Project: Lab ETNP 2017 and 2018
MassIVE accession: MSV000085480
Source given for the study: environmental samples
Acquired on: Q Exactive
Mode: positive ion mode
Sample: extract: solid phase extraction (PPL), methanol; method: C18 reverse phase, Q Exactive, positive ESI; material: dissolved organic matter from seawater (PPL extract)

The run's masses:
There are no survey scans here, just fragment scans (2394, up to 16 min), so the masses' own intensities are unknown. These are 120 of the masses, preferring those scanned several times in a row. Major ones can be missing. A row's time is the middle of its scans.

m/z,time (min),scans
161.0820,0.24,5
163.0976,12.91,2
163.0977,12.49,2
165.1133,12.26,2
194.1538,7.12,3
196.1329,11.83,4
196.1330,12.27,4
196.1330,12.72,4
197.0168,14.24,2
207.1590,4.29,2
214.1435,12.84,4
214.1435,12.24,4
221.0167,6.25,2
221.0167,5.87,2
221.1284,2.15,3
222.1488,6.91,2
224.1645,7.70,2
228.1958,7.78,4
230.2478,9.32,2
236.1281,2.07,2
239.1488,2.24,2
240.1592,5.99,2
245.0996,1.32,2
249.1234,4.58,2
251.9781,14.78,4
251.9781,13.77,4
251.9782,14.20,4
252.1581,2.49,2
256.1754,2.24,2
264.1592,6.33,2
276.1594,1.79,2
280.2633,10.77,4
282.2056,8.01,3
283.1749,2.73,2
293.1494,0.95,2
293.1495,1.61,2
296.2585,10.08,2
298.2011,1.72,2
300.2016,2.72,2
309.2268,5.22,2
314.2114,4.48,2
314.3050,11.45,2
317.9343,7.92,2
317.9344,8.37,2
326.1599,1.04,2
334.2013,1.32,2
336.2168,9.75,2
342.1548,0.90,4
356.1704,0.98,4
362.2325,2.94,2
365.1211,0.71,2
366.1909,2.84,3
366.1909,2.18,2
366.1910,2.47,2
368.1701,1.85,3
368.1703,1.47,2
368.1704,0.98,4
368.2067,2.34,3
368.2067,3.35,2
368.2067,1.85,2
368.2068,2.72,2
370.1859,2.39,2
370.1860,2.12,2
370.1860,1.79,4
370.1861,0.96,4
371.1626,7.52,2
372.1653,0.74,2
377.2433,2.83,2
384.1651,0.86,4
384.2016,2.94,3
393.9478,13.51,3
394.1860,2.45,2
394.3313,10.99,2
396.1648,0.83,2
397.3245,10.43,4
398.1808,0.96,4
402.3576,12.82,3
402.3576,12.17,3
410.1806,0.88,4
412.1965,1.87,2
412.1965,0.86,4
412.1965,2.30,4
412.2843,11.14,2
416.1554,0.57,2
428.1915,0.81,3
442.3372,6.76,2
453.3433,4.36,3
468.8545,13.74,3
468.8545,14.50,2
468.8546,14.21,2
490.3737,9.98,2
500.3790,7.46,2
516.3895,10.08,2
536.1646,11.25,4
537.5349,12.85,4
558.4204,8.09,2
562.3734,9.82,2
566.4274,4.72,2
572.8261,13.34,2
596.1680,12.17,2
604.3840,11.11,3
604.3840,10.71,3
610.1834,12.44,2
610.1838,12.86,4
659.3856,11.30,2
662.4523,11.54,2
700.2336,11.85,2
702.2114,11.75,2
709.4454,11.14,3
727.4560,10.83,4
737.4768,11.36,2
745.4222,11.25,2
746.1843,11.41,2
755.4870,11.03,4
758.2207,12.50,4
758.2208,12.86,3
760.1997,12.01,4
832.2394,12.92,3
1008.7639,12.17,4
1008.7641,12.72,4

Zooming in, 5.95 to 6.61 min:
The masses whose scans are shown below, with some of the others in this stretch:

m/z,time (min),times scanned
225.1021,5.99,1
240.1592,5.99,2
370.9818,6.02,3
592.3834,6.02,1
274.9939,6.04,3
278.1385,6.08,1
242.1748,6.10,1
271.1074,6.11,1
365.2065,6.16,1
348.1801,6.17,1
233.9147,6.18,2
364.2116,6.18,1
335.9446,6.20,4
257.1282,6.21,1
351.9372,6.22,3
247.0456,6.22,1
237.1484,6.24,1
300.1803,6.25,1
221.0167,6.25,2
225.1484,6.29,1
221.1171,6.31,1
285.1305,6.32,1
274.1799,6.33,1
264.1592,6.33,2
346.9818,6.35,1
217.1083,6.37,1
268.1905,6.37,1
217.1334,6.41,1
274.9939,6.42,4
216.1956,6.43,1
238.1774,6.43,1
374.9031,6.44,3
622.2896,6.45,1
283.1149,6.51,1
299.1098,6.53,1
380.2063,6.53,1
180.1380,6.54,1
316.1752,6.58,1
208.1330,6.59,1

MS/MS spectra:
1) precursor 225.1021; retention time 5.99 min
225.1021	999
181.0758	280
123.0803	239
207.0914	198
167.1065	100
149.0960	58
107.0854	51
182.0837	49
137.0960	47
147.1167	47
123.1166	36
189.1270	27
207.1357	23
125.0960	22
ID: The ion is C14H13N2O+.

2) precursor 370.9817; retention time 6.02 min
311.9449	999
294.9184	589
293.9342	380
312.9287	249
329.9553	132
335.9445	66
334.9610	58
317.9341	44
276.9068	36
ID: Reads as inorganic or metal-containing ion. Estimated probability 0.80.

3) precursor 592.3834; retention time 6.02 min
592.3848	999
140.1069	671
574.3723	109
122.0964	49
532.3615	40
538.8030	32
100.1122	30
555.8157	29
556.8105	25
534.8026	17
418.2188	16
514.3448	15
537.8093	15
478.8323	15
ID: The ion is C33H54NO8+. Estimated probability 0.91.
Peak formulas, by exact mass:
100.1122 = C6H14N+
122.0964 = C8H12N+
140.1069 = C8H14NO+
532.3615 = C31H50NO6+ (loss of C2H4O2)
574.3723 = C33H52NO7+ (loss of H2O)
592.3848 = precursor

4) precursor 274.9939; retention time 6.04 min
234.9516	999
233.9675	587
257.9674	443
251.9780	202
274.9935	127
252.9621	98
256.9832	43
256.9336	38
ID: Reads as inorganic or metal-containing ion. Estimated probability 0.80.

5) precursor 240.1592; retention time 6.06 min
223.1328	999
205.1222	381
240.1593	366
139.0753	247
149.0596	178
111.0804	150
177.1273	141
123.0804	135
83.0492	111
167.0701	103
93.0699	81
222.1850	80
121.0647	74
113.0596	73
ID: The ion is C13H22NO3+. Estimated probability 1.00.
Peak formulas, by exact mass:
83.0492 = C5H7O+
93.0699 = C7H9+
111.0804 = C7H11O+
113.0596 = C6H9O2+
121.0647 = C8H9O+
123.0804 = C8H11O+
139.0753 = C8H11O2+
167.0701 = C9H11O3+ (loss of C4H11N)
177.1273 = C12H17O+ (loss of CH5NO2)
205.1222 = C13H17O2+ (loss of H2O + NH3)
223.1328 = C13H19O3+ (loss of NH3)
240.1593 = precursor

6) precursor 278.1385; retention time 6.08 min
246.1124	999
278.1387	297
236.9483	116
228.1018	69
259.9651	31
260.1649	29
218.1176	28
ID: C15H20NO4+; most likely C15H19NO4 as [M+H]+. No structure assigned. Estimated probability 0.86.
Peak formulas, by exact mass:
228.1018 = C14H14NO2+
246.1124 = C14H16NO3+ (loss of CH4O)
278.1387 = precursor

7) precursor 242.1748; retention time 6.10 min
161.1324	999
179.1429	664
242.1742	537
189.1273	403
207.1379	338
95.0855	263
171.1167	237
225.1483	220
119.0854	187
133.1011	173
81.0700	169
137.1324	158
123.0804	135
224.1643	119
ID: The ion is C13H24NO3+. Estimated probability 0.99.
Peak formulas, by exact mass:
81.0700 = C6H9+
95.0855 = C7H11+
119.0854 = C9H11+
123.0804 = C8H11O+
133.1011 = C10H13+
137.1324 = C10H17+
161.1324 = C12H17+
171.1167 = C13H15+
179.1429 = C12H19O+ (loss of CH5NO2)
189.1273 = C13H17O+ (loss of 2 H2O + NH3)
207.1379 = C13H19O2+ (loss of H2O + NH3)
224.1643 = C13H22NO2+ (loss of H2O)
225.1483 = C13H21O3+ (loss of NH3)
242.1742 = precursor

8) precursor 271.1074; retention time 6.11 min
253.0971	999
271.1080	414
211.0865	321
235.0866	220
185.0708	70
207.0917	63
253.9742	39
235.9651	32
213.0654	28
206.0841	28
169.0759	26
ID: C15H15N2O3+; most likely C15H14N2O3 as [M+H]+. No structure assigned. Estimated probability 0.86.
Peak formulas, by exact mass:
185.0708 = C11H9N2O+ (loss of C4H6O2)
207.0917 = C14H11N2+ (loss of CH2O2 + H2O)
211.0865 = C13H11N2O+ (loss of C2H4O2)
235.0866 = C15H11N2O+ (loss of 2 H2O)
253.0971 = C15H13N2O2+ (loss of H2O)
271.1080 = precursor

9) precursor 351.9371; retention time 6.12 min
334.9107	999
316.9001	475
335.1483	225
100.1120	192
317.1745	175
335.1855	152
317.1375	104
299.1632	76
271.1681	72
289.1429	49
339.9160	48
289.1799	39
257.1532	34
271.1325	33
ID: Mass differences fit NH3 to 334.9107, H2O + NH3 to 316.9001. Small ions: 100.1120 C6H14N+.

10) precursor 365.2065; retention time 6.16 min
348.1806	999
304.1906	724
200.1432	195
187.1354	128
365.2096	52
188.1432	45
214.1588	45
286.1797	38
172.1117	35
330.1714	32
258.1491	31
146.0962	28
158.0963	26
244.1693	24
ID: The ion is C19H29N2O5+. Estimated probability 0.98.
Peak formulas, by exact mass:
187.1354 = C13H17N+•
188.1432 = C13H18N+
200.1432 = C14H18N+
214.1588 = C15H20N+
304.1906 = C18H26NO3+ (loss of CH3NO2)
348.1806 = C19H26NO5+ (loss of NH3)
365.2096 = precursor

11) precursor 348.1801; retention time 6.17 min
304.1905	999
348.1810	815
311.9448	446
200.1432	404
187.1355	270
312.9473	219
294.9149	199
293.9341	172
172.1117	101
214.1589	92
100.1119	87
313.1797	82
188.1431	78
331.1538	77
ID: C19H26NO5+; most likely C19H25NO5 as [M+H]+. No structure assigned. Estimated probability 0.81.
Peak formulas, by exact mass:
100.1119 = C6H14N+
172.1117 = C12H14N+
187.1355 = C13H17N+•
188.1431 = C13H18N+
200.1432 = C14H18N+
214.1589 = C15H20N+
304.1905 = C18H26NO3+ (loss of CO2)
331.1538 = C19H23O5+ (loss of NH3)
348.1810 = precursor

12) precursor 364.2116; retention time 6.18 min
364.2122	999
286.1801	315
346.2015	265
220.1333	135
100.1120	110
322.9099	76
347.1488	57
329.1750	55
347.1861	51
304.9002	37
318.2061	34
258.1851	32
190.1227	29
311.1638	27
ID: The ion is C20H30NO5+. Estimated probability 0.99.
Peak formulas, by exact mass:
100.1120 = C6H14N+
190.1227 = C12H16NO+
220.1333 = C13H18NO2+
258.1851 = C17H24NO+
286.1801 = C18H24NO2+ (loss of C2H6O3)
311.1638 = C20H23O3+ (loss of 2 H2O + NH3)
318.2061 = C19H28NO3+ (loss of CH2O2)
329.1750 = C20H25O4+ (loss of H2O + NH3)
346.2015 = C20H28NO4+ (loss of H2O)
347.1861 = C20H27O5+ (loss of NH3)
364.2122 = precursor

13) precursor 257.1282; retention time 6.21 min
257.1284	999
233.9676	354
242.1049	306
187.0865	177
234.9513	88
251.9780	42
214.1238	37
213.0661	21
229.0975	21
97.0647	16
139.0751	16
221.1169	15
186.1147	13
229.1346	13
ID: Tentative composition C15H17N2O2+.

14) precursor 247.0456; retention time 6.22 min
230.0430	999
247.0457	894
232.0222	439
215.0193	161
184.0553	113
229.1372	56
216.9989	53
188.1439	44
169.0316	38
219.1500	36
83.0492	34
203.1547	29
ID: C10H15O3S2+; most likely C10H14O3S2 as [M+H]+. No structure assigned. Estimated probability 0.95. Class: Benzene and substituted derivatives.
Structure candidates for C10H14O3S2 [M+H]+, most likely first:
COc1cc([S+](C)[O-])c(OC)cc1SC (in silico), p=0.22
none of these, p=0.78
Peak formulas, by exact mass:
184.0553 = C9H12O2S+•
215.0193 = C9H11O2S2+ (loss of CH4O)
216.9989 = C8H9O3S2+ (loss of C2H6)
230.0430 = C10H14O2S2+•
232.0222 = C9H12O3S2+•
247.0457 = precursor

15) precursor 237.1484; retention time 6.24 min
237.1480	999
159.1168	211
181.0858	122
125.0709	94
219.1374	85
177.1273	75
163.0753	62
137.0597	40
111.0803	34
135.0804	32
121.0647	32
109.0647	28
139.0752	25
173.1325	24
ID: C14H21O3+; most likely C14H20O3 as [M+H]+. No structure assigned. Estimated probability 0.89.
Peak formulas, by exact mass:
109.0647 = C7H9O+
111.0803 = C7H11O+
121.0647 = C8H9O+
135.0804 = C9H11O+
137.0597 = C8H9O2+
139.0752 = C8H11O2+ (loss of C6H10O)
159.1168 = C12H15+ (loss of C2H6O3)
163.0753 = C10H11O2+ (loss of C4H10O)
173.1325 = C13H17+ (loss of CH2O2 + H2O)
177.1273 = C12H17O+ (loss of C2H4O2)
181.0858 = C10H13O3+ (loss of C4H8)
219.1374 = C14H19O2+ (loss of H2O)
237.1480 = precursor

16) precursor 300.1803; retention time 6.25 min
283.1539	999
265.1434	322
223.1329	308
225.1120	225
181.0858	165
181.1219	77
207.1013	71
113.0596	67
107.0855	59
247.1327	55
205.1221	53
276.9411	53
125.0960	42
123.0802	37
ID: C15H26NO5+; most likely C15H22O5 as [M+NH4]+. No structure assigned. Estimated probability 0.98.
Peak formulas, by exact mass:
107.0855 = C8H11+
113.0596 = C6H9O2+
125.0960 = C8H13O+
181.0858 = C10H13O3+
181.1219 = C11H17O2+
205.1221 = C13H17O2+
207.1013 = C12H15O3+
223.1329 = C13H19O3+ (loss of C2H7NO2)
225.1120 = C12H17O4+ (loss of C3H9NO)
247.1327 = C15H19O3+ (loss of 2 H2O + NH3)
265.1434 = C15H21O4+ (loss of H2O + NH3)
283.1539 = C15H23O5+ (loss of NH3)

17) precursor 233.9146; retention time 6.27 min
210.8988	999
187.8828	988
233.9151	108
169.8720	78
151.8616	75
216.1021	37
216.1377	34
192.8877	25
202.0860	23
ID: Reads as inorganic or metal-containing ion. Estimated probability 0.80.

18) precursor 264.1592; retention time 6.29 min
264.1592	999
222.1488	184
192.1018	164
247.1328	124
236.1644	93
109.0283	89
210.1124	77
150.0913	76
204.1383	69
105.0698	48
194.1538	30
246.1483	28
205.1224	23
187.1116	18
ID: The ion is C15H22NO3+. Estimated probability 1.00.
Peak formulas, by exact mass:
105.0698 = C8H9+
109.0283 = C6H5O2+
150.0913 = C9H12NO+
187.1116 = C13H15O+ (loss of C2H7NO2)
192.1018 = C11H14NO2+ (loss of C4H8O)
194.1538 = C12H20NO+ (loss of C3H2O2)
204.1383 = C13H18NO+ (loss of C2H4O2)
205.1224 = C13H17O2+ (loss of C2H5NO)
210.1124 = C11H16NO3+ (loss of C4H6)
222.1488 = C13H20NO2+ (loss of C2H2O)
236.1644 = C14H22NO2+ (loss of CO)
246.1483 = C15H20NO2+ (loss of H2O)
247.1328 = C15H19O3+ (loss of NH3)
264.1592 = precursor

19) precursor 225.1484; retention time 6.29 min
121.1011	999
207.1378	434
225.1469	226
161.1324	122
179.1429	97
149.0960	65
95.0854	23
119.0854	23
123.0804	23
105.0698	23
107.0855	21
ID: C13H21O3+; most likely C13H20O3 as [M+H]+. No structure assigned. Estimated probability 0.93.
Peak formulas, by exact mass:
121.1011 = C9H13+
149.0960 = C10H13O+ (loss of C3H8O2)
161.1324 = C12H17+ (loss of CH2O2 + H2O)
179.1429 = C12H19O+ (loss of CH2O2)
207.1378 = C13H19O2+ (loss of H2O)
225.1469 = precursor

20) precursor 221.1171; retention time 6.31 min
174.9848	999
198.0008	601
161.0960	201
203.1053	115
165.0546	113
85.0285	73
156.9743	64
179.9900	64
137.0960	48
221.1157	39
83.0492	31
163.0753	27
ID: Tentative composition C13H17O3+. Some main peaks are unassigned, so the spectrum may be mixed.

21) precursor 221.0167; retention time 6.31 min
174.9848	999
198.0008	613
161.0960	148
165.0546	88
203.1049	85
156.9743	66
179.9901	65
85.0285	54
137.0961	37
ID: Reads as inorganic or metal-containing ion. Estimated probability 0.80.

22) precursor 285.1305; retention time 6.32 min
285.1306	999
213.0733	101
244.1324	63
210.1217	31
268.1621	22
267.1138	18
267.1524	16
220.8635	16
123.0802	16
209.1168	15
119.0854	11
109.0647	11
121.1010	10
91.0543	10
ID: Tentative composition C12H22NaO6+. Estimated probability 0.58.
Peak formulas, by exact mass:
91.0543 = C7H7+
109.0647 = C7H9O+
119.0854 = C9H11+
121.1010 = C9H13+
123.0802 = C8H11O+
209.1168 = C12H17O3+
213.0733 = C8H14NaO5+ (loss of C4H8O)
285.1306 = precursor

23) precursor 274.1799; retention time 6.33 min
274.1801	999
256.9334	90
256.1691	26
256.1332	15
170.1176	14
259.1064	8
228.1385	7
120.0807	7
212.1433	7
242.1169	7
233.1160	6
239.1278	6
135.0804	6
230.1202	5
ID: Tentative composition C17H24NO2+.

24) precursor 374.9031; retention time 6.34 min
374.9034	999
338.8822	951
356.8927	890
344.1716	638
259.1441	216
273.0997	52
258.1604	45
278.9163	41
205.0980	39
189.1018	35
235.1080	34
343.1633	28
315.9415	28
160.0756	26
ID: Reads as inorganic or metal-containing ion. Estimated probability 0.80.

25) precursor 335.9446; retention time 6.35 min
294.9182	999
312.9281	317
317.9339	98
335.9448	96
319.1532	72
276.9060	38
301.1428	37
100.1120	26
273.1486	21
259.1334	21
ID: Reads as inorganic or metal-containing ion. Estimated probability 0.80.

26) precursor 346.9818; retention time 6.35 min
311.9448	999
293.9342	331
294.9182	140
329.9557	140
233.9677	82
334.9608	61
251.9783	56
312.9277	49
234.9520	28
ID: Reads as inorganic or metal-containing ion. Estimated probability 0.80.

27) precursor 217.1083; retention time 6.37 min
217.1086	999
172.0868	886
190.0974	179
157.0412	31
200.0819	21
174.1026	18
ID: C11H13N4O+; most likely C11H12N4O as [M+H]+. No structure assigned. Estimated probability 0.95.
Peak formulas, by exact mass:
172.0868 = C10H10N3+ (loss of CH3NO)
190.0974 = C10H12N3O+ (loss of HCN)
217.1086 = precursor

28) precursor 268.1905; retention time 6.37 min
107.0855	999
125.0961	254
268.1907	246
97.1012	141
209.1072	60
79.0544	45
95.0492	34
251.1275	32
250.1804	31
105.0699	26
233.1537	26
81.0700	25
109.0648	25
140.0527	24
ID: The ion is C15H26NO3+. Estimated probability 1.00.
Peak formulas, by exact mass:
79.0544 = C6H7+
97.1012 = C7H13+
107.0855 = C8H11+
125.0961 = C8H13O+
268.1907 = precursor

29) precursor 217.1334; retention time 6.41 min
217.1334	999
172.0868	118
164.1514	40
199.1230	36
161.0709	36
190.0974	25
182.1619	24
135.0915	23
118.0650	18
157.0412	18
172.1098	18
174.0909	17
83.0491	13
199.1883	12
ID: Mass differences fit H2O to 199.1230, C4H8 to 161.0709. Small ions: 172.0868 C10H10N3+, 135.0915 C8H11N2+, 118.0650 C8H8N+, 83.0491 C5H7O+.

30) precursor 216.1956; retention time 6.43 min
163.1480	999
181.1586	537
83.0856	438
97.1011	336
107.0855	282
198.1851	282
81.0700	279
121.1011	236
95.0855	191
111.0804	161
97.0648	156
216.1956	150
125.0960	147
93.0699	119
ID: The ion is C12H26NO2+. Estimated probability 1.00.
Peak formulas, by exact mass:
81.0700 = C6H9+
83.0856 = C6H11+
93.0699 = C7H9+
95.0855 = C7H11+
97.0648 = C6H9O+
97.1011 = C7H13+
107.0855 = C8H11+
111.0804 = C7H11O+
121.1011 = C9H13+
163.1480 = C12H19+ (loss of 2 H2O + NH3)
181.1586 = C12H21O+ (loss of H2O + NH3)
198.1851 = C12H24NO+ (loss of H2O)
216.1956 = precursor

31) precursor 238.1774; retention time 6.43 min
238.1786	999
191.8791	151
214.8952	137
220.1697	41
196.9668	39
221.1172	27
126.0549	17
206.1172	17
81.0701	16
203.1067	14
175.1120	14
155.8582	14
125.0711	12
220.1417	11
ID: The ion is C12H25NNaO2+. Another ion of the same compound would help confirm this.

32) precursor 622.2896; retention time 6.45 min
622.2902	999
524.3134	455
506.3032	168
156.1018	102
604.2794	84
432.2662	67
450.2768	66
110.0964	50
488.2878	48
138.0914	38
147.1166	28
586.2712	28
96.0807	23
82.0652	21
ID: Mass differences fit H2O to 604.2794, H3PO4 to 524.3134. Small ions: 156.1018 C8H14NO2+, 147.1166 C11H15+, 138.0914 C8H12NO+, 110.0964 C7H12N+.

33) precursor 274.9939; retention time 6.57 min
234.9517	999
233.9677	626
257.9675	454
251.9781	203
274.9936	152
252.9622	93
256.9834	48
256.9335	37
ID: Reads as inorganic or metal-containing ion. Estimated probability 0.80.

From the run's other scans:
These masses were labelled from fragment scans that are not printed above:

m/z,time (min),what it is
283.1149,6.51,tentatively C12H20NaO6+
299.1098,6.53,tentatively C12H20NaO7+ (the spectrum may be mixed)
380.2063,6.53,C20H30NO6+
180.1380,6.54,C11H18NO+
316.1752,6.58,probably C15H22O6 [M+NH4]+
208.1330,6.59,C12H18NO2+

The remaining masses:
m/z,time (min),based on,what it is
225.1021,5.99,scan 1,probably C14H13N2O+
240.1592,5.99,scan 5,C13H22NO3+
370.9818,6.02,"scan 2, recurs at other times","probably an inorganic or metal-containing ion (perhaps background, or a peak's tail)"
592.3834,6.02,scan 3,C33H54NO8+
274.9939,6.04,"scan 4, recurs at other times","probably an inorganic or metal-containing ion (perhaps background, or a peak's tail)"
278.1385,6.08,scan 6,probably C15H19NO4 [M+H]+
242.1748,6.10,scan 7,C13H24NO3+
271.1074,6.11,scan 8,probably C15H14N2O3 [M+H]+
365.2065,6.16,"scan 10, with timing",probably [M+NH4]+ of the molecule that gives 348.1801 (C19H25NO5)
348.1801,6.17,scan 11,probably C19H25NO5 [M+H]+
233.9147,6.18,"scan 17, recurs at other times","probably an inorganic or metal-containing ion (perhaps background, or a peak's tail)"
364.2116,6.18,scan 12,C20H30NO5+
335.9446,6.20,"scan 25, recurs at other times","probably an inorganic or metal-containing ion (perhaps background, or a peak's tail)"
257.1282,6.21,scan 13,tentatively C15H17N2O2+
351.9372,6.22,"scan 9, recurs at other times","unknown (perhaps background, or a peak's tail)"
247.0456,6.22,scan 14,probably C10H14O3S2 [M+H]+
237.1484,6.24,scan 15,probably C14H20O3 [M+H]+
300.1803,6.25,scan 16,probably C15H22O5 [M+NH4]+
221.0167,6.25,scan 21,probably an inorganic or metal-containing ion
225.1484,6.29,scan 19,probably C13H20O3 [M+H]+
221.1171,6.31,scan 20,tentatively C13H17O3+ (the spectrum may be mixed)
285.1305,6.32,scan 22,tentatively C12H22NaO6+
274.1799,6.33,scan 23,tentatively C17H24NO2+
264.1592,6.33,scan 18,C15H22NO3+
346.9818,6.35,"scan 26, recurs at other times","probably an inorganic or metal-containing ion (perhaps background, or a peak's tail)"
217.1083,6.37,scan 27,probably C11H12N4O [M+H]+
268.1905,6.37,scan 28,C15H26NO3+
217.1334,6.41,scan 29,unknown
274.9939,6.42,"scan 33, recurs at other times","probably an inorganic or metal-containing ion (perhaps background, or a peak's tail)"
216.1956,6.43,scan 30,C12H26NO2+
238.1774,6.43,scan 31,probably C12H25NNaO2+
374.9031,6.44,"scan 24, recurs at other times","probably an inorganic or metal-containing ion (perhaps background, or a peak's tail)"
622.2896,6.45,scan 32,unknown

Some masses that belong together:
- At 6.17 min, 2 masses probably come from one molecule, C19H25NO5: 348.1801 [M+H]+ and 365.2065 [M+NH4]+.